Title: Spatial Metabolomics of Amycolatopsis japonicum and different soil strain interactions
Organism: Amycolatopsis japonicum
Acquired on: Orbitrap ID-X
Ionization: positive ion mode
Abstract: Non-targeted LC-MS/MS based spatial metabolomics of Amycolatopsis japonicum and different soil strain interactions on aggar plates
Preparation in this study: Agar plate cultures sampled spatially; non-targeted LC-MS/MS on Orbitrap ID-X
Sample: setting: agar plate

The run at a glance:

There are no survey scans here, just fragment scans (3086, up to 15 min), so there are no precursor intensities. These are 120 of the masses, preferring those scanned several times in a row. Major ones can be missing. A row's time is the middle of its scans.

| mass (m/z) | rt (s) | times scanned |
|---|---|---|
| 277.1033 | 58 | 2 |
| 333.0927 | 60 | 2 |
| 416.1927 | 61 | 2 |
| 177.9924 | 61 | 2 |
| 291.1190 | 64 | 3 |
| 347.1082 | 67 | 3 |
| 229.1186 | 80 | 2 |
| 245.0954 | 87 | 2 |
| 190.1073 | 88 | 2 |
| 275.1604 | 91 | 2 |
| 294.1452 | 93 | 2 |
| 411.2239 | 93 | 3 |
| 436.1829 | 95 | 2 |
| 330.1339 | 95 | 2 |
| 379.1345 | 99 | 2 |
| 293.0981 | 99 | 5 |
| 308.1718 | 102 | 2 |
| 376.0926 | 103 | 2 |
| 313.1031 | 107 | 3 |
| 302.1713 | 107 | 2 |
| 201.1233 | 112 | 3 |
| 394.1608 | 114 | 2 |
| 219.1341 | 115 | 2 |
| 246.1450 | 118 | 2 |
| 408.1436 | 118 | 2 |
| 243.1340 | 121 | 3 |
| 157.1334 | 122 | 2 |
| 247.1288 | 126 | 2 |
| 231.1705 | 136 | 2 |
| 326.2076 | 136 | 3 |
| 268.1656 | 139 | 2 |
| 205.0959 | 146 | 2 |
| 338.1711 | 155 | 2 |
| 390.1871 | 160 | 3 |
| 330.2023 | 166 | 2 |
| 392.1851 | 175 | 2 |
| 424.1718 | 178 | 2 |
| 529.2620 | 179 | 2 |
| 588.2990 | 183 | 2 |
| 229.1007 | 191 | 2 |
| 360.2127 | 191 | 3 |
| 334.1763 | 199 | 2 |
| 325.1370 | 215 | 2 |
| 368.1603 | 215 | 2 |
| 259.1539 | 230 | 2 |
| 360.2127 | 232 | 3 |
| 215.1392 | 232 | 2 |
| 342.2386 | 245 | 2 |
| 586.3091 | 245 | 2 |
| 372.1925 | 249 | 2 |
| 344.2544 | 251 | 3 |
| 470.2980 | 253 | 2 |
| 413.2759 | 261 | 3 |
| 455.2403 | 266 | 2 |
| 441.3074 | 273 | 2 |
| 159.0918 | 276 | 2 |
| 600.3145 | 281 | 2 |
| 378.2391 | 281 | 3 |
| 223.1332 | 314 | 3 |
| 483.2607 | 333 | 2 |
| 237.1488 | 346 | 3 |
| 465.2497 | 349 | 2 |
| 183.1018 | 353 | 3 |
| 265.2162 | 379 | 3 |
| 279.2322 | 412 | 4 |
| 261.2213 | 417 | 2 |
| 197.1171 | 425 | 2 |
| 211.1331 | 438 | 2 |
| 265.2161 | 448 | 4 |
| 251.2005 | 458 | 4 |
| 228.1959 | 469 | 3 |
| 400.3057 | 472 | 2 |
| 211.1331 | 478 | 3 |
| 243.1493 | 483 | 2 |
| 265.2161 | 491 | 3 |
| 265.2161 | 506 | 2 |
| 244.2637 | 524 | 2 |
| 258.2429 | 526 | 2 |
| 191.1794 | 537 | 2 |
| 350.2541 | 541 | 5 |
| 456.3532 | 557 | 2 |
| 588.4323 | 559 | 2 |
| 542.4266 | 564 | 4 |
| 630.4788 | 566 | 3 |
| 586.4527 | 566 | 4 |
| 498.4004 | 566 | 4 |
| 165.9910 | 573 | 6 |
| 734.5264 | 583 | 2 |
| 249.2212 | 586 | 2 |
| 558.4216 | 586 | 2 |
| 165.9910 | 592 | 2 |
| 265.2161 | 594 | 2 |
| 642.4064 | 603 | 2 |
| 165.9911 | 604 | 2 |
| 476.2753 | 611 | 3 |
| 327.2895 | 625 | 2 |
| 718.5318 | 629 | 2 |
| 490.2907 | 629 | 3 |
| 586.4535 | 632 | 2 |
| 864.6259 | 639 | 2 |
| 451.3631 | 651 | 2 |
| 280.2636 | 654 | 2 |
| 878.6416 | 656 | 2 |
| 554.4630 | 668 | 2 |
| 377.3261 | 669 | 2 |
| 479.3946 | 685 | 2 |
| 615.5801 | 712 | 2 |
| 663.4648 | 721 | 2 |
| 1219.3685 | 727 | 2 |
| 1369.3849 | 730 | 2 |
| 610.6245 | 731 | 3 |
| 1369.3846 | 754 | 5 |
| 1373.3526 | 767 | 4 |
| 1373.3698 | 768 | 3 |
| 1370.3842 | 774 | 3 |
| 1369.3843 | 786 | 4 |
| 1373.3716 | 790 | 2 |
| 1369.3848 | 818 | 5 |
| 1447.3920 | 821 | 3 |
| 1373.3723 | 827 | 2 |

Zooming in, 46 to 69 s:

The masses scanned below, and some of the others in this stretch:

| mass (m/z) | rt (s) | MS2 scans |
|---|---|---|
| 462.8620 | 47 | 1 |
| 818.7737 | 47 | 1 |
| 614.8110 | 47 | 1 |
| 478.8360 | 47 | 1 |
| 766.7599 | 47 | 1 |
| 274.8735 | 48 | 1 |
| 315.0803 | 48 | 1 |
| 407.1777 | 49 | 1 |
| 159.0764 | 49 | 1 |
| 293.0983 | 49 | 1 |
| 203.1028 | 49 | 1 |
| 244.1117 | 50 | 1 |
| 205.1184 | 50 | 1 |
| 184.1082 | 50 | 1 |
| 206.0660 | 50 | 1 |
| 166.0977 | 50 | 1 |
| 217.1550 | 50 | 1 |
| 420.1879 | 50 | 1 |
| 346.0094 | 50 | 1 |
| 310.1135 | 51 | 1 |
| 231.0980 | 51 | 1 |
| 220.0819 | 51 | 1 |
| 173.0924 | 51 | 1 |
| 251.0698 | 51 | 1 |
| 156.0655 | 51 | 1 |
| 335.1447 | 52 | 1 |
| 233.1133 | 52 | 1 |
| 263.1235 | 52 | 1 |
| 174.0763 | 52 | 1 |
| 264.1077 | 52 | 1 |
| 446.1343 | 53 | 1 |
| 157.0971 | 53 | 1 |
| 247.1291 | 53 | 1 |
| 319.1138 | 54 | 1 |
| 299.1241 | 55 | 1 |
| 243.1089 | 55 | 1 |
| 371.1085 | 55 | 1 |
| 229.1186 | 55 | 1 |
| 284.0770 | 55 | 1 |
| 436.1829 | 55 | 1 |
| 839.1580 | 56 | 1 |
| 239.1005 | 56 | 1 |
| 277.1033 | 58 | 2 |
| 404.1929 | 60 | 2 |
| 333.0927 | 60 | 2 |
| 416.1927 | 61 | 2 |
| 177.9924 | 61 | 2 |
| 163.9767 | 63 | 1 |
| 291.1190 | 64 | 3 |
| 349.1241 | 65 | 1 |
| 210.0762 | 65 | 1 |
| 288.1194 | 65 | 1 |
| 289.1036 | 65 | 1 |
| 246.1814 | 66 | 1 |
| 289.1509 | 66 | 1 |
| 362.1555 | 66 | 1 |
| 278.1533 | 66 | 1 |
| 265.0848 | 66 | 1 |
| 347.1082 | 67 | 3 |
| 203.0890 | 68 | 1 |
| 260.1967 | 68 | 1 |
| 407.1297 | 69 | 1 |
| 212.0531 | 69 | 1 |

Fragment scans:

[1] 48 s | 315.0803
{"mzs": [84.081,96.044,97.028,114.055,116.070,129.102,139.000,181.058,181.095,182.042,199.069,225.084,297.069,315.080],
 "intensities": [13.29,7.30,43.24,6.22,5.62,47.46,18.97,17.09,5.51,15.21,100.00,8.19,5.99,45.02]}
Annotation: Likely EDDS, O=C(O)CC(NCCNC(CC(=O)O)C(=O)O)C(=O)O (C10H16N2O8, [M+Na]+).
Annotated peaks: 84.081: C5H10N+; 96.044: C5H6NO+; 97.028: C5H5O2+; 114.055: C5H8NO2+; 116.070: C5H10NO2+ (C5H6NNaO6 lost); 129.102: C6H13N2O+ (C4H3NaO7 lost); 139.000: C4H4NaO4+ (C6H12N2O4 lost); 181.058: C6H10N2NaO3+ (C4H6O5 lost); 181.095: C7H14N2NaO2+ (C3H2O6 lost); 182.042: C6H9NNaO4+ (C4H7NO4 lost); 199.069: C6H12N2NaO4+ (C4H4O4 lost); 225.084: C8H14N2NaO4+ (C2H2O4 lost); 297.069: C10H14N2NaO7+ (H2O lost); 315.080: precursor
Structure candidates for C10H16N2O8 [M+Na]+, most likely first: EDDS, O=C(O)CC(NCCNC(CC(=O)O)C(=O)O)C(=O)O 80%; C=C(OO)C(NCCNC(CC(=O)O)C(=O)O)C(=O)O 4%; CC(NC(CC(=O)O)C(=O)O)NC(CC(=O)O)C(=O)O 3%; something else 13%

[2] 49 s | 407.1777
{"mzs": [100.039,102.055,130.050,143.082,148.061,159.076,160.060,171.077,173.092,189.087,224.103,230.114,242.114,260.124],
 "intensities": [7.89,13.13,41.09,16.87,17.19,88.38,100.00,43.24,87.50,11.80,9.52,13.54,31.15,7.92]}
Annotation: Likely formula C15H26N4O9 ([M+H]+, ion C15H27N4O9+). Class: Carboxylic acids and derivatives.
Annotated peaks: 100.039: C4H6NO2+; 102.055: C4H8NO2+; 130.050: C5H8NO3+; 143.082: C6H11N2O2+; 148.061: C5H10NO4+; 159.076: C6H11N2O3+; 160.060: C6H10NO4+; 171.077: C7H11N2O3+; 173.092: C7H13N2O3+; 189.087: C7H13N2O4+; 224.103: C10H14N3O3+ (C5H13NO6 lost); 230.114: C9H16N3O4+ (C6H11NO5 lost); 242.114: C10H16N3O4+ (C5H11NO5 lost); 260.124: C10H18N3O5+ (C5H9NO4 lost)
Structure candidates for C15H26N4O9 [M+H]+, most likely first: CNC(=O)CN(CCN(CCN(CC(=O)O)CC(=O)O)CC(=O)O)CC(=O)O 11%; something else 89%

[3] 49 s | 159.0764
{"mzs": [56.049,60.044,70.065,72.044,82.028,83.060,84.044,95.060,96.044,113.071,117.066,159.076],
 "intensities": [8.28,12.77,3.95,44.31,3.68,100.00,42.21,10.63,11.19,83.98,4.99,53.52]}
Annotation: Level 2: 5-hydroxyectoine | C6H10N2O3 | [M+H]+ | C1(C)=NC(C(=O)O)C(O)CN1.
Annotated peaks: 56.049: C3H6N+ (C3H5NO3 lost); 60.044: C2H6NO+ (C4H5NO2 lost); 72.044: C3H6NO+ (C3H5NO2 lost); 83.060: C4H7N2+ (C2H4O3 lost); 84.044: C4H6NO+ (C2H5NO2 lost); 95.060: C5H7N2+ (CH2O2 + H2O lost); 96.044: C5H6NO+ (CH5NO2 lost); 113.071: C5H9N2O+ (CH2O2 lost); 117.066: C4H9N2O2+ (C2H2O lost); 159.076: precursor

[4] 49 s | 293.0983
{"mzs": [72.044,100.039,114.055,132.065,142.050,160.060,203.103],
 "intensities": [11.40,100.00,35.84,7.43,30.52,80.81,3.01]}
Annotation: Elutes with scan 1, and together they fit one molecule, C10H16N2O8, as [M+Na]+ there and [M+H]+ here. [M+H]+, C10H16N2O8, O=C(O)CC(NCCNC(CC(=O)O)C(=O)O)C(=O)O, EDDS [level 2].
Annotated peaks: 72.044: C3H6NO+; 100.039: C4H6NO2+ (C6H11NO6 lost); 114.055: C5H8NO2+ (C5H9NO6 lost); 132.065: C5H10NO3+ (C5H7NO5 lost); 142.050: C6H8NO3+ (C4H9NO5 lost); 160.060: C6H10NO4+ (piece *CCNC(CC(=O)O)C(=O)O); 203.103: C8H15N2O4+ (C2H2O4 lost)

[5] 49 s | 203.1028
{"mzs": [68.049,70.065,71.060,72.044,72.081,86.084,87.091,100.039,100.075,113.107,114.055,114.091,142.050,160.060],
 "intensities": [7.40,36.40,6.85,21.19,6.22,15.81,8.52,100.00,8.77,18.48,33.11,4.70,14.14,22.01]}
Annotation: Ion formula C8H15N2O4+; adduct and structure open.
Annotated peaks: 68.049: C4H6N+ (C4H9NO4 lost); 70.065: C4H8N+ (C4H7NO4 lost); 71.060: C3H7N2+ (C5H8O4 lost); 72.044: C3H6NO+ (C5H9NO3 lost); 72.081: C4H10N+ (C4H5NO4 lost); 87.091: C4H11N2+ (C4H4O4 lost); 100.039: C4H6NO2+ (C4H9NO2 lost); 100.075: C5H10NO+ (C3H5NO3 lost); 113.107: C6H13N2+ (C2H2O4 lost); 114.055: C5H8NO2+ (C3H7NO2 lost); 114.091: C6H12NO+ (C2H3NO3 lost); 142.050: C6H8NO3+ (C2H7NO lost); 160.060: C6H10NO4+ (C2H5N lost)

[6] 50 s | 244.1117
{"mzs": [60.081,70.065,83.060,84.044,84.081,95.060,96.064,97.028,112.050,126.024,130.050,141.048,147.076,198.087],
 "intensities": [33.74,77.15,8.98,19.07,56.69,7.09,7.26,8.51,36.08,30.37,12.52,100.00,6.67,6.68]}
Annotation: Tentatively S-methyl-ergothioneine, CSc1ncc(CC(C(=O)[O-])[N+](C)(C)C)[nH]1 (C10H17N3O2S, [M+H]+).
Annotated peaks: 60.081: C3H10N+ (C7H8N2O2S lost); 70.065: C4H8N+ (C6H10N2O2S lost); 83.060: C4H7N2+ (C6H11NO2S lost); 84.044: C4H6NO+ (C6H12N2OS lost); 84.081: C5H10N+ (C5H8N2O2S lost); 95.060: C5H7N2+ (C5H11NO2S lost); 97.028: C5H5O2+ (C5H13N3S lost); 112.050: C4H6N3O+ (C6H12OS lost); 126.024: C5H6N2S+•; 141.048: C6H9N2S+ (C4H9NO2 lost)
Structure candidates for C10H17N3O2S [M+H]+, most likely first: S-methyl-ergothioneine, CSc1ncc(CC(C(=O)[O-])[N+](C)(C)C)[nH]1 57%; something else 43%

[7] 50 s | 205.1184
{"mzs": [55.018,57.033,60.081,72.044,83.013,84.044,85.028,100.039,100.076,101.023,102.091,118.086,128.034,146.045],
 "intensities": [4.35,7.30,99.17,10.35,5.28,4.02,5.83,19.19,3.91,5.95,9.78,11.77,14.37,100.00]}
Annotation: Ion formula C8H17N2O4+; adduct and structure open.
Annotated peaks: 55.018: C3H3O+ (C5H14N2O3 lost); 57.033: C3H5O+ (C5H12N2O3 lost); 60.081: C3H10N+ (C5H7NO4 lost); 72.044: C3H6NO+ (C5H11NO3 lost); 83.013: C4H3O2+; 84.044: C4H6NO+ (C4H11NO3 lost); 85.028: C4H5O2+ (C4H12N2O2 lost); 100.039: C4H6NO2+ (C4H11NO2 lost); 101.023: C4H5O3+ (C4H12N2O lost); 102.091: C5H12NO+ (C3H5NO3 lost); 118.086: C5H12NO2+ (C3H5NO2 lost); 128.034: C5H6NO3+; 146.045: C5H8NO4+ (C3H9N lost)

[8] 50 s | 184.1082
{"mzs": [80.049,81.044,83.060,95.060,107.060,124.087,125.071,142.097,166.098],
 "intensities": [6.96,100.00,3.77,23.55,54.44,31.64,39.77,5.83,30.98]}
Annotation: Likely formula C8H13N3O2 ([M+H]+, ion C8H14N3O2+).
Annotated peaks: 80.049: C5H6N+ (C3H8N2O2 lost); 81.044: C4H5N2+ (C4H9NO2 lost); 95.060: C5H7N2+ (C3H7NO2 lost); 107.060: C6H7N2+ (C2H7NO2 lost); 124.087: C6H10N3+ (C2H4O2 lost); 125.071: C6H9N2O+ (C2H5NO lost); 142.097: C6H12N3O+ (C2H2O lost); 166.098: C8H12N3O+ (H2O lost)
Structure candidates for C8H13N3O2 [M+H]+, most likely first: N-[(2S)-1-hydroxy-3-(1H-imidazol-5-yl)propan-2-yl]acetamide, CC(=O)NC(CO)Cc1c[nH]cn1 (in silico) 21%; something else 79%

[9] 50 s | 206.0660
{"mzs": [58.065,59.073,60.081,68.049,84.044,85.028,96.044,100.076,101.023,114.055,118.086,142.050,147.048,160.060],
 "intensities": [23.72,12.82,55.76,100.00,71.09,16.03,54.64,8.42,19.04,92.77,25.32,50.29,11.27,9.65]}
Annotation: Likely formula C7H11NO6 ([M+H]+, ion C7H12NO6+).
Annotated peaks: 58.065: C3H8N+ (C4H4O6 lost); 60.081: C3H10N+ (C4H2O6 lost); 68.049: C4H6N+ (C3H6O6 lost); 84.044: C4H6NO+ (C3H6O5 lost); 85.028: C4H5O2+ (C3H7NO4 lost); 96.044: C5H6NO+ (C2H6O5 lost); 100.076: C5H10NO+ (C2H2O5 lost); 101.023: C4H5O3+ (C3H7NO3 lost); 114.055: C5H8NO2+ (C2H4O4 lost); 118.086: C5H12NO2+ (C2O4 lost); 142.050: C6H8NO3+ (CH2O2 + H2O lost); 160.060: C6H10NO4+ (CH2O2 lost)
Structure candidates for C7H11NO6 [M+H]+, most likely first: 2-(carboxymethylamino)pentanedioic acid, O=C(O)CCC(NCC(=O)O)C(=O)O 49%; something else 51%

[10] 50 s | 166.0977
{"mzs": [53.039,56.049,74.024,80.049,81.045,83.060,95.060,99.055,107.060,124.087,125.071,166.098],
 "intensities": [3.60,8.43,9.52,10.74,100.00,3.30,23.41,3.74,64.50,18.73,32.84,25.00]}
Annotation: Appears at about the same time as scan 8, and together they fit one molecule, C8H13N3O2, as [M+H]+ there and [M+H-H2O]+ here. The ion is then C8H12N3O+.
Annotated peaks: 56.049: C3H6N+ (C5H6N2O lost); 80.049: C5H6N+ (C3H6N2O lost); 81.045: C4H5N2+ (C4H7NO lost); 95.060: C5H7N2+ (C3H5NO lost); 107.060: C6H7N2+ (C2H5NO lost); 124.087: C6H10N3+ (C2H2O lost); 125.071: C6H9N2O+ (C2H3N lost); 166.098: precursor

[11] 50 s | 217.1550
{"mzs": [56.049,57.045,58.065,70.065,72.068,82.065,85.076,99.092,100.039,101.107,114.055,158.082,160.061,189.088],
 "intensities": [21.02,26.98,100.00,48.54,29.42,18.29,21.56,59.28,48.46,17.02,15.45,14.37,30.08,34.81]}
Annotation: Likely formula C10H20N2O3 ([M+H]+, ion C10H21N2O3+). This scan alone may not settle the call.
Annotated peaks: 56.049: C3H6N+ (C7H15NO3 lost); 57.045: C2H5N2+ (C8H16O3 lost); 58.065: C3H8N+ (C7H13NO3 lost); 70.065: C4H8N+ (C6H13NO3 lost); 82.065: C5H8N+ (C5H13NO3 lost); 85.076: C4H9N2+ (C6H12O3 lost); 99.092: C5H11N2+ (C5H10O3 lost); 100.039: C4H6NO2+ (C6H15NO lost); 101.107: C5H13N2+ (C5H8O3 lost); 114.055: C5H8NO2+ (C5H13NO lost); 158.082: C7H12NO3+ (C3H9N lost)

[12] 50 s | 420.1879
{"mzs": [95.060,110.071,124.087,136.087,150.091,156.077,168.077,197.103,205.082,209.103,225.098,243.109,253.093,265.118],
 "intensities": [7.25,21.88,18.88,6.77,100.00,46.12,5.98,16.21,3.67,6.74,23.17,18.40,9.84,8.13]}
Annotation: Likely formula C19H25N5O6 ([M+H]+, ion C19H26N5O6+).
Annotated peaks: 95.060: C5H7N2+; 110.071: C5H8N3+; 124.087: C6H10N3+; 136.087: C7H10N3+; 150.091: C9H12NO+; 156.077: C6H10N3O2+; 168.077: C7H10N3O2+; 197.103: C8H13N4O2+; 209.103: C9H13N4O2+; 225.098: C9H13N4O3+ (C10H13NO3 lost); 243.109: C9H15N4O4+ (C10H11NO2 lost); 253.093: C10H13N4O4+ (C9H13NO2 lost); 265.118: C13H17N2O4+ (C6H9N3O2 lost)

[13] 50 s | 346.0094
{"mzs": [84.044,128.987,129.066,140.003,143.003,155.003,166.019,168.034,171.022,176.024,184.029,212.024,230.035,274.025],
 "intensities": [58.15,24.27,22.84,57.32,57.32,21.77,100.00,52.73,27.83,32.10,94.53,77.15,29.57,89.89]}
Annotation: Likely iron adduct ion: FeC10H14N2O8+.

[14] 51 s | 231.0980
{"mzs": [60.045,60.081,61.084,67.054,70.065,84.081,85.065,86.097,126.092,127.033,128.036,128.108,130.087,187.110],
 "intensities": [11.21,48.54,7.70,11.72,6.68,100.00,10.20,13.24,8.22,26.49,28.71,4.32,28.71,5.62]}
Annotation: Likely formula C9H14N2O5 ([M+H]+, ion C9H15N2O5+). This scan alone may not settle the call.
Annotated peaks: 60.045: C2H6NO+ (C7H9NO4 lost); 60.081: C3H10N+ (C6H5NO5 lost); 67.054: C5H7+ (C4H8N2O5 lost); 70.065: C4H8N+ (C5H7NO5 lost); 84.081: C5H10N+ (C4H5NO5 lost); 85.065: C5H9O+ (C4H6N2O4 lost); 86.097: C5H12N+ (C4H3NO5 lost)
Structure candidates for C9H14N2O5 [M+H]+, most likely first: Aspartyl-proline, NC(CC(=O)O)C(=O)N1CCCC1C(=O)O 15%; something else 85%

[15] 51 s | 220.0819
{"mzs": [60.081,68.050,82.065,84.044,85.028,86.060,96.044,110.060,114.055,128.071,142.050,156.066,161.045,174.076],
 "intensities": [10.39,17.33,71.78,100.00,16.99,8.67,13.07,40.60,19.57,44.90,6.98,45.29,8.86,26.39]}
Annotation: Tentatively 2-(1-carboxyethylamino)pentanedioic acid, CC(NC(CCC(=O)O)C(=O)O)C(=O)O (C8H13NO6, [M+H]+). Class: Carboxylic acids and derivatives.
Annotated peaks: 60.081: C3H10N+ (C5H4O6 lost); 68.050: C4H6N+ (C4H8O6 lost); 82.065: C5H8N+ (C3H6O6 lost); 84.044: C4H6NO+ (C4H8O5 lost); 85.028: C4H5O2+ (C4H9NO4 lost); 86.060: C4H8NO+ (C4H6O5 lost); 96.044: C5H6NO+ (C3H8O5 lost); 110.060: C6H8NO+ (C2H6O5 lost); 114.055: C5H8NO2+ (C3H6O4 lost); 128.071: C6H10NO2+ (C2H4O4 lost); 142.050: C6H8NO3+ (C2H6O3 lost); 156.066: C7H10NO3+ (CH2O2 + H2O lost); 161.045: C6H9O5+ (C2H5NO lost); 174.076: C7H12NO4+ (CH2O2 lost)
Structure candidates for C8H13NO6 [M+H]+, most likely first: 2-(1-carboxyethylamino)pentanedioic acid, CC(NC(CCC(=O)O)C(=O)O)C(=O)O 55%; something else 45%

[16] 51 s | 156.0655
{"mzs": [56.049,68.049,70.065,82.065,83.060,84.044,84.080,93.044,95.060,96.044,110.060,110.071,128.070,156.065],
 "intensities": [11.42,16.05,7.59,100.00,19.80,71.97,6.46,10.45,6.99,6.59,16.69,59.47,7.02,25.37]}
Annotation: Ion formula C7H10NO3+; adduct and structure open.
Annotated peaks: 56.049: C3H6N+ (C4H4O3 lost); 68.049: C4H6N+ (C3H4O3 lost); 70.065: C4H8N+ (C3H2O3 lost); 82.065: C5H8N+ (C2H2O3 lost); 84.044: C4H6NO+ (C3H4O2 lost); 84.080: C5H10N+ (C2O3 lost); 96.044: C5H6NO+ (C2H4O2 lost); 110.060: C6H8NO+ (CH2O2 lost); 128.070: C6H10NO2+ (CO lost); 156.065: precursor

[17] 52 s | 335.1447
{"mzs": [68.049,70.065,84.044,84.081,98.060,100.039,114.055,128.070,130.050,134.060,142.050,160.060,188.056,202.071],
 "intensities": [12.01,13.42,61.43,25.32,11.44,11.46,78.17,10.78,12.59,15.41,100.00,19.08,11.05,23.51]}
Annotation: Likely formula C13H22N2O8 ([M+H]+, ion C13H23N2O8+).
Annotated peaks: 68.049: C4H6N+; 70.065: C4H8N+; 84.044: C4H6NO+; 84.081: C5H10N+; 98.060: C5H8NO+; 100.039: C4H6NO2+; 114.055: C5H8NO2+; 128.070: C6H10NO2+; 130.050: C5H8NO3+; 134.060: C8H8NO+; 142.050: C6H8NO3+ (C7H15NO5 lost); 160.060: C6H10NO4+ (C7H13NO4 lost); 188.056: C7H10NO5+ (C6H13NO3 lost); 202.071: C8H12NO5+ (C5H11NO3 lost)
Structure candidates for C13H22N2O8 [M+H]+, most likely first: 5,7-Di-N-acetyl-legionaminic acid, CC(=O)NC(C(C)O)C1OC(O)(C(=O)O)CC(O)C1NC(C)=O 16%; something else 84%

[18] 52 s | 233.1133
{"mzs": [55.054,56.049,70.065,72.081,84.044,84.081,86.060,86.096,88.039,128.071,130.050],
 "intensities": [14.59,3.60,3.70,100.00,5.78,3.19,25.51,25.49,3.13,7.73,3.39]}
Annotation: Likely formula C9H16N2O5 ([M+H]+, ion C9H17N2O5+).
Annotated peaks: 55.054: C4H7+ (C5H10N2O5 lost); 72.081: C4H10N+ (C5H7NO5 lost); 84.044: C4H6NO+ (C5H11NO4 lost); 86.060: C4H8NO+ (C5H9NO4 lost); 86.096: C5H12N+ (C4H5NO5 lost); 128.071: C6H10NO2+ (C3H7NO3 lost)

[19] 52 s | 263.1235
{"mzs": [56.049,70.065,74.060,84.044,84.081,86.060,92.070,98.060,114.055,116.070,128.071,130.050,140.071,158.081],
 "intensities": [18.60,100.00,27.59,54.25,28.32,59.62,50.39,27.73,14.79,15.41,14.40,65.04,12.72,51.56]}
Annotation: Likely formula C10H18N2O6 ([M+H]+, ion C10H19N2O6+). Class: Carboxylic acids and derivatives.
Annotated peaks: 56.049: C3H6N+; 70.065: C4H8N+ (C6H11NO6 lost); 74.060: C3H8NO+ (C7H11NO5 lost); 84.044: C4H6NO+ (C6H13NO5 lost); 84.081: C5H10N+ (C5H9NO6 lost); 86.060: C4H8NO+ (C6H11NO5 lost); 92.070: C3H10NO2+ (C7H9NO4 lost); 98.060: C5H8NO+ (C5H11NO5 lost); 114.055: C5H8NO2+ (C5H11NO4 lost); 116.070: C5H10NO2+ (C5H9NO4 lost); 128.071: C6H10NO2+ (C4H9NO4 lost); 130.050: C5H8NO3+ (C5H11NO3 lost); 140.071: C7H10NO2+ (C3H9NO4 lost); 158.081: C7H12NO3+ (C3H7NO3 lost)
Structure candidates for C10H18N2O6 [M+H]+, most likely first: ornaline, NCCCC(NC(CCC(=O)O)C(=O)O)C(=O)O 35%; something else 65%

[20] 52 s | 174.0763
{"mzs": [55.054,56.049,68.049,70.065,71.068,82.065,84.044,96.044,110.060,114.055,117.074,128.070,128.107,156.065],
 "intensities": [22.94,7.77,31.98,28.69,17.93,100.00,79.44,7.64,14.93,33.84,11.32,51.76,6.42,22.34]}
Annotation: Ion formula C7H12NO4+; adduct and structure open.
Annotated peaks: 55.054: C4H7+ (C3H5NO4 lost); 56.049: C3H6N+ (C4H6O4 lost); 68.049: C4H6N+ (C3H6O4 lost); 70.065: C4H8N+ (C3H4O4 lost); 82.065: C5H8N+ (C2H4O4 lost); 84.044: C4H6NO+ (C3H6O3 lost); 96.044: C5H6NO+ (C2H6O3 lost); 110.060: C6H8NO+ (CH2O2 + H2O lost); 114.055: C5H8NO2+ (C2H4O2 lost); 128.070: C6H10NO2+ (CH2O2 lost); 156.065: C7H10NO3+ (H2O lost)

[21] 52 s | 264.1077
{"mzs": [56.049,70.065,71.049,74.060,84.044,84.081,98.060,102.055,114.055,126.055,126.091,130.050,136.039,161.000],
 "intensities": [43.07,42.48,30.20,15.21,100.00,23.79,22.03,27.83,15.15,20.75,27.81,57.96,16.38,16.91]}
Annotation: Ion formula probably C10H18NO7+.
Annotated peaks: 56.049: C3H6N+; 70.065: C4H8N+ (C6H10O7 lost); 71.049: C4H7O+ (C6H11NO6 lost); 74.060: C3H8NO+ (C7H10O6 lost); 84.044: C4H6NO+ (C6H12O6 lost); 84.081: C5H10N+ (C5H8O7 lost); 98.060: C5H8NO+ (C5H10O6 lost); 102.055: C4H8NO2+ (C6H10O5 lost); 114.055: C5H8NO2+ (C5H10O5 lost); 126.055: C6H8NO2+ (C4H10O5 lost); 126.091: C7H12NO+ (C3H6O6 lost); 130.050: C5H8NO3+ (C5H10O4 lost); 136.039: C7H6NO2+

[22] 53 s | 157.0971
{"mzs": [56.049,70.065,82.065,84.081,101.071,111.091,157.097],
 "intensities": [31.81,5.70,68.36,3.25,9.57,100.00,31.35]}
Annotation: Likely formula C7H12N2O2 ([M+H]+, ion C7H13N2O2+).
Annotated peaks: 56.049: C3H6N+ (C4H7NO2 lost); 70.065: C4H8N+ (C3H5NO2 lost); 82.065: C5H8N+ (C2H5NO2 lost); 101.071: C4H9N2O+ (C3H4O lost); 111.091: C6H11N2+ (CH2O2 lost); 157.097: precursor

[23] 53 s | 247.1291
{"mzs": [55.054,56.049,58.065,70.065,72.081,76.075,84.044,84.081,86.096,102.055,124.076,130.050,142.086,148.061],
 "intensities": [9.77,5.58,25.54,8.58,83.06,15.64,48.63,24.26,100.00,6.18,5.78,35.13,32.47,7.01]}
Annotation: Likely formula C10H18N2O5 ([M+H]+, ion C10H19N2O5+). Class: Carboxylic acids and derivatives.
Annotated peaks: 55.054: C4H7+ (C6H12N2O5 lost); 56.049: C3H6N+ (C7H13NO5 lost); 58.065: C3H8N+ (C7H11NO5 lost); 70.065: C4H8N+ (C6H11NO5 lost); 72.081: C4H10N+ (C6H9NO5 lost); 76.075: C3H10NO+ (C7H9NO4 lost); 84.044: C4H6NO+ (C6H13NO4 lost); 84.081: C5H10N+ (C5H9NO5 lost); 86.096: C5H12N+ (C5H7NO5 lost); 102.055: C4H8NO2+ (C6H11NO3 lost); 124.076: C7H10NO+ (C3H9NO4 lost); 130.050: C5H8NO3+ (C5H11NO2 lost); 142.086: C7H12NO2+ (C3H7NO3 lost); 148.061: C5H10NO4+ (C5H9NO lost)
Structure candidates for C10H18N2O5 [M+H]+, most likely first: gamma-glutamylvaline, CC(C)C(NC(=O)CCC(N)C(=O)O)C(=O)O 7%; Val-Glu, CC(C)C(N)C(=O)NC(CCC(=O)O)C(=O)O 4%; something else 89%

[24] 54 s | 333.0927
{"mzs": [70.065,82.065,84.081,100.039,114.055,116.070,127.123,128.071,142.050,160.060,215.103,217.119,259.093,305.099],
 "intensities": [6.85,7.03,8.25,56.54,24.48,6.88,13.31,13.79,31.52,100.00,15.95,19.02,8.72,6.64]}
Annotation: Likely formula C12H16N2O9 ([M+H]+, ion C12H17N2O9+).
Annotated peaks: 70.065: C4H8N+; 82.065: C5H8N+; 84.081: C5H10N+; 100.039: C4H6NO2+; 114.055: C5H8NO2+; 116.070: C5H10NO2+; 128.071: C6H10NO2+; 142.050: C6H8NO3+ (C6H9NO6 lost); 160.060: C6H10NO4+ (C6H7NO5 lost); 215.103: C9H15N2O4+ (C3H2O5 lost); 217.119: C9H17N2O4+ (C3O5 lost); 259.093: C10H15N2O6+ (C2H2O3 lost); 305.099: C11H17N2O8+ (CO lost)
Structure candidates for C12H16N2O9 [M+H]+, most likely first: O=C(O)CC(C(=O)O)N1CCN(C(CC(=O)O)C(=O)O)C(=O)C1 (in silico) 20%; something else 80%

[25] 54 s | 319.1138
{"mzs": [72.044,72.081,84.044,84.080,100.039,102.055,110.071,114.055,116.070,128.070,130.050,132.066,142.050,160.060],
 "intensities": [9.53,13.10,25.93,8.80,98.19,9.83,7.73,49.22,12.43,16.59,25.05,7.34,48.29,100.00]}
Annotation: Ion formula C12H19N2O8+; adduct and structure open. Class: Carboxylic acids and derivatives.
Annotated peaks: 72.044: C3H6NO+; 72.081: C4H10N+; 84.044: C4H6NO+; 84.080: C5H10N+; 100.039: C4H6NO2+; 102.055: C4H8NO2+; 114.055: C5H8NO2+; 116.070: C5H10NO2+; 128.070: C6H10NO2+ (C6H9NO6 lost); 130.050: C5H8NO3+ (C7H11NO5 lost); 132.066: C5H10NO3+ (C7H9NO5 lost); 142.050: C6H8NO3+ (C6H11NO5 lost); 160.060: C6H10NO4+ (C6H9NO4 lost)

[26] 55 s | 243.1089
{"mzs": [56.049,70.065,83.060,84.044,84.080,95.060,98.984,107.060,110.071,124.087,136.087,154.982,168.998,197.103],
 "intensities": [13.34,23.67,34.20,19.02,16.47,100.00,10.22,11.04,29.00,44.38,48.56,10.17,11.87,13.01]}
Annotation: Ion formula C9H15N4O4+; adduct and structure open.
Annotated peaks: 56.049: C3H6N+ (C6H9N3O4 lost); 70.065: C4H8N+ (C5H7N3O4 lost); 83.060: C4H7N2+ (C5H8N2O4 lost); 84.044: C4H6NO+ (C5H9N3O3 lost); 84.080: C5H10N+ (C4H5N3O4 lost); 95.060: C5H7N2+ (C4H8N2O4 lost); 107.060: C6H7N2+ (C3H8N2O4 lost); 110.071: C5H8N3+ (C4H7NO4 lost); 124.087: C6H10N3+ (C3H5NO4 lost); 136.087: C7H10N3+ (C2H5NO4 lost); 197.103: C8H13N4O2+ (CH2O2 lost)

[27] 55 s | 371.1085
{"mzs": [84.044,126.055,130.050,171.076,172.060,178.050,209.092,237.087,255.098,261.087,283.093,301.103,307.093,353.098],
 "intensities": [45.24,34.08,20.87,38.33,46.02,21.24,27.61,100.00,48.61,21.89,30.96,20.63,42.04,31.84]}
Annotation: Likely formula C15H18N2O9 ([M+H]+, ion C15H19N2O9+).
Annotated peaks: 84.044: C4H6NO+; 126.055: C6H8NO2+; 130.050: C5H8NO3+; 171.076: C7H11N2O3+; 172.060: C7H10NO4+ (C8H9NO5 lost); 178.050: C9H8NO3+ (C6H11NO6 lost); 209.092: C10H13N2O3+ (C5H6O6 lost); 237.087: C11H13N2O4+ (C4H6O5 lost); 255.098: C11H15N2O5+ (C4H4O4 lost); 261.087: C13H13N2O4+ (C2H6O5 lost); 283.093: C12H15N2O6+ (C3H4O3 lost); 301.103: C12H17N2O7+ (C3H2O2 lost); 307.093: C14H15N2O6+ (CH2O2 + H2O lost); 353.098: C15H17N2O8+ (H2O lost)

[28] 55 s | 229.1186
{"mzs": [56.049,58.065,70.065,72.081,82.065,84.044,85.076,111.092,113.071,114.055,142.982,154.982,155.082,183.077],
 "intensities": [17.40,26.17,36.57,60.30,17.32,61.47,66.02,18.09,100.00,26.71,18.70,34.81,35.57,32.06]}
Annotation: Ion formula C10H17N2O4+; adduct and structure open. Class: Carboxylic acids and derivatives.
Annotated peaks: 56.049: C3H6N+ (C7H11NO4 lost); 58.065: C3H8N+ (C7H9NO4 lost); 70.065: C4H8N+ (C6H9NO4 lost); 72.081: C4H10N+ (C6H7NO4 lost); 82.065: C5H8N+ (C5H9NO4 lost); 84.044: C4H6NO+ (C6H11NO3 lost); 85.076: C4H9N2+ (C6H8O4 lost); 111.092: C6H11N2+ (C4H6O4 lost); 113.071: C5H9N2O+ (C5H8O3 lost); 114.055: C5H8NO2+ (C5H9NO2 lost); 155.082: C7H11N2O2+ (C3H6O2 lost); 183.077: C8H11N2O3+ (C2H6O lost)

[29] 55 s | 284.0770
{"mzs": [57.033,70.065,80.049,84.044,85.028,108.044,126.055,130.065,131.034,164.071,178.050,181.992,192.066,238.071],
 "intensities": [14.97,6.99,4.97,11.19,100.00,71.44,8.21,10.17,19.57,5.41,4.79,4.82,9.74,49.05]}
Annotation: Ion formula C12H14NO7+; adduct and structure open.
Annotated peaks: 57.033: C3H5O+; 70.065: C4H8N+; 80.049: C5H6N+; 84.044: C4H6NO+; 85.028: C4H5O2+ (C8H9NO5 lost); 108.044: C6H6NO+ (C6H8O6 lost); 126.055: C6H8NO2+ (C6H6O5 lost); 130.065: C9H8N+ (C3H6O7 lost); 131.034: C5H7O4+ (C7H7NO3 lost); 164.071: C9H10NO2+ (C3H4O5 lost); 178.050: C9H8NO3+ (C3H6O4 lost); 192.066: C10H10NO3+ (C2H4O4 lost); 238.071: C11H12NO5+ (CH2O2 lost)

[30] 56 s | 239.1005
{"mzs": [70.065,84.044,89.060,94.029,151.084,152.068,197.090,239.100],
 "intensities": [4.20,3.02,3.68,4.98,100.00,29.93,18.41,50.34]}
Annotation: [M+Na]+ of C9H16N2O4: 2,5-Bis(acetylamino)pentanoic acid, CC(=O)NCCCC(NC(C)=O)C(=O)O.
Annotated peaks: 70.065: C4H8N+ (C5H8NNaO4 lost); 94.029: C5H4NO+; 151.084: C6H12N2NaO+ (C3H4O3 lost); 152.068: C6H11NNaO2+ (C3H5NO2 lost); 197.090: C7H14N2NaO3+ (C2H2O lost); 239.100: precursor
Structure candidates for C9H16N2O4 [M+Na]+, most likely first: 2,5-Bis(acetylamino)pentanoic acid, CC(=O)NCCCC(NC(C)=O)C(=O)O 93%; something else 7%

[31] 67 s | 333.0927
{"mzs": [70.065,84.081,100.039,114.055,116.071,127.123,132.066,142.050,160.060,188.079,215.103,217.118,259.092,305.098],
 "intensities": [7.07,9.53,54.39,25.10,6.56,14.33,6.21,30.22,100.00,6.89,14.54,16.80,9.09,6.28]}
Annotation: Likely formula C12H16N2O9 ([M+H]+, ion C12H17N2O9+).
Annotated peaks: 70.065: C4H8N+; 84.081: C5H10N+; 100.039: C4H6NO2+; 114.055: C5H8NO2+; 116.071: C5H10NO2+; 132.066: C5H10NO3+; 142.050: C6H8NO3+ (C6H9NO6 lost); 160.060: C6H10NO4+ (C6H7NO5 lost); 215.103: C9H15N2O4+ (C3H2O5 lost); 217.118: C9H17N2O4+ (C3O5 lost); 259.092: C10H15N2O6+ (C2H2O3 lost); 305.098: C11H17N2O8+ (CO lost)
Structure candidates for C12H16N2O9 [M+H]+, most likely first: O=C(O)CC(C(=O)O)N1CCN(C(CC(=O)O)C(=O)O)C(=O)C1 (in silico) 20%; something else 80%

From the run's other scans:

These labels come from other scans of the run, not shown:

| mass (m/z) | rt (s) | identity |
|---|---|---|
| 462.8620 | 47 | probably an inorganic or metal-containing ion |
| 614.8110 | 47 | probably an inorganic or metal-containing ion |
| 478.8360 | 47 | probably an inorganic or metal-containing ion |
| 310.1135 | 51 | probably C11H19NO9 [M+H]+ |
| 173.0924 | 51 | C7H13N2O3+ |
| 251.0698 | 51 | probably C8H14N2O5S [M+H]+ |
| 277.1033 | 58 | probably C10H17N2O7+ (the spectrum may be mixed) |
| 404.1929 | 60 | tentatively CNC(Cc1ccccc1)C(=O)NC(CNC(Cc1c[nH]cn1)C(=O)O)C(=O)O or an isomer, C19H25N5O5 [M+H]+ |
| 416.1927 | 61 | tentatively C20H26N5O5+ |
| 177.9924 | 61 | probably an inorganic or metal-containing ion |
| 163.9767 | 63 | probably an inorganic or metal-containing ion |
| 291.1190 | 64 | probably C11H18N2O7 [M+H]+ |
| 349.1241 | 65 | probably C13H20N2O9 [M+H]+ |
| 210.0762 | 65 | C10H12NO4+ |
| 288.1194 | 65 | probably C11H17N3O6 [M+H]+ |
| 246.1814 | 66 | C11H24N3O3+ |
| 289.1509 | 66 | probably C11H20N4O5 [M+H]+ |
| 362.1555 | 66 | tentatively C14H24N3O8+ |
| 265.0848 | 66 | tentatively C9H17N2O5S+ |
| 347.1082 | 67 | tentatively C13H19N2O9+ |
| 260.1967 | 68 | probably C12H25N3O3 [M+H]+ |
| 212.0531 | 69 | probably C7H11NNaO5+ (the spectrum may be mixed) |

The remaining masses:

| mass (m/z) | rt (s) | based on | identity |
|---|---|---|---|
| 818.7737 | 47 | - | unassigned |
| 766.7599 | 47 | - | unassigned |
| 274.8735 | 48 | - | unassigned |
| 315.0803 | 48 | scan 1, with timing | probably [M+Na]+ of the molecule that gives 293.0983 (putatively EDDS) |
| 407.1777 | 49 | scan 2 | probably C15H26N4O9 [M+H]+ |
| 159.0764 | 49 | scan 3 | putatively 5-hydroxyectoine, C6H10N2O3 [M+H]+ |
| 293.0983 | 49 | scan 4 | putatively EDDS, C10H16N2O8 [M+H]+ |
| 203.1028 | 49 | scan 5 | C8H15N2O4+ |
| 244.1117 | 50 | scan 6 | tentatively S-methyl-ergothioneine, C10H17N3O2S [M+H]+ |
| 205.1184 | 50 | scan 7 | C8H17N2O4+ |
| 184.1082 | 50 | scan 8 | probably C8H13N3O2 [M+H]+ |
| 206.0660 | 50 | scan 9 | probably C7H11NO6 [M+H]+ |
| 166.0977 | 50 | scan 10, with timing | probably [M+H-H2O]+ of the molecule that gives 184.1082 (C8H13N3O2) |
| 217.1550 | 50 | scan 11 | probably C10H20N2O3 [M+H]+ |
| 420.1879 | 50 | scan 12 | probably C19H25N5O6 [M+H]+ |
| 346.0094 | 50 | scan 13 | probably an iron adduct ion |
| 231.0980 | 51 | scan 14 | probably C9H14N2O5 [M+H]+ |
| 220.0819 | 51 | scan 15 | tentatively 2-(1-carboxyethylamino)pentanedioic acid, C8H13NO6 [M+H]+ |
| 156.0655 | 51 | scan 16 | C7H10NO3+ |
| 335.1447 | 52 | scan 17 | probably C13H22N2O8 [M+H]+ |
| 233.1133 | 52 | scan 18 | probably C9H16N2O5 [M+H]+ |
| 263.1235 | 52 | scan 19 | probably C10H18N2O6 [M+H]+ |
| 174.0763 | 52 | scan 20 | C7H12NO4+ |
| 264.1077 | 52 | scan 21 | tentatively C10H18NO7+ |
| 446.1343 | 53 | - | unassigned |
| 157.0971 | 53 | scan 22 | probably C7H12N2O2 [M+H]+ |
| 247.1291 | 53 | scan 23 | probably C10H18N2O5 [M+H]+ |
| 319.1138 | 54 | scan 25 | C12H19N2O8+ |
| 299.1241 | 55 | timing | probably [M+H-2H2O]+ of the molecule that gives 335.1447 (C13H22N2O8) |
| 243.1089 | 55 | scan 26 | C9H15N4O4+ |
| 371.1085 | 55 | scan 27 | probably C15H18N2O9 [M+H]+ |
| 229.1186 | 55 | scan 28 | C10H17N2O4+ |
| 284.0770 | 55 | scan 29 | C12H14NO7+ |
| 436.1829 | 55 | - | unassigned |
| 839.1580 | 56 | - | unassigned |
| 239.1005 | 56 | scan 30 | 2,5-Bis(acetylamino)pentanoic acid, C9H16N2O4 [M+Na]+ |
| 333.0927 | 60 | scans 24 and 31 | probably C12H16N2O9 [M+H]+ |
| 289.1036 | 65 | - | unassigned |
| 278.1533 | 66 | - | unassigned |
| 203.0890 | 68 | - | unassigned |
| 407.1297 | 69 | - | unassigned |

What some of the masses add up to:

- At 49 s, 2 masses probably come from one molecule, putatively EDDS (C10H16N2O8): 293.0983 [M+H]+ and 315.0803 [M+Na]+.
- At 50 s, 2 masses probably come from one molecule, C8H13N3O2: 184.1082 [M+H]+ and 166.0977 [M+H-H2O]+.
- At 52 s, 2 masses probably come from one molecule, C13H22N2O8: 335.1447 [M+H]+ and 299.1241 [M+H-2H2O]+.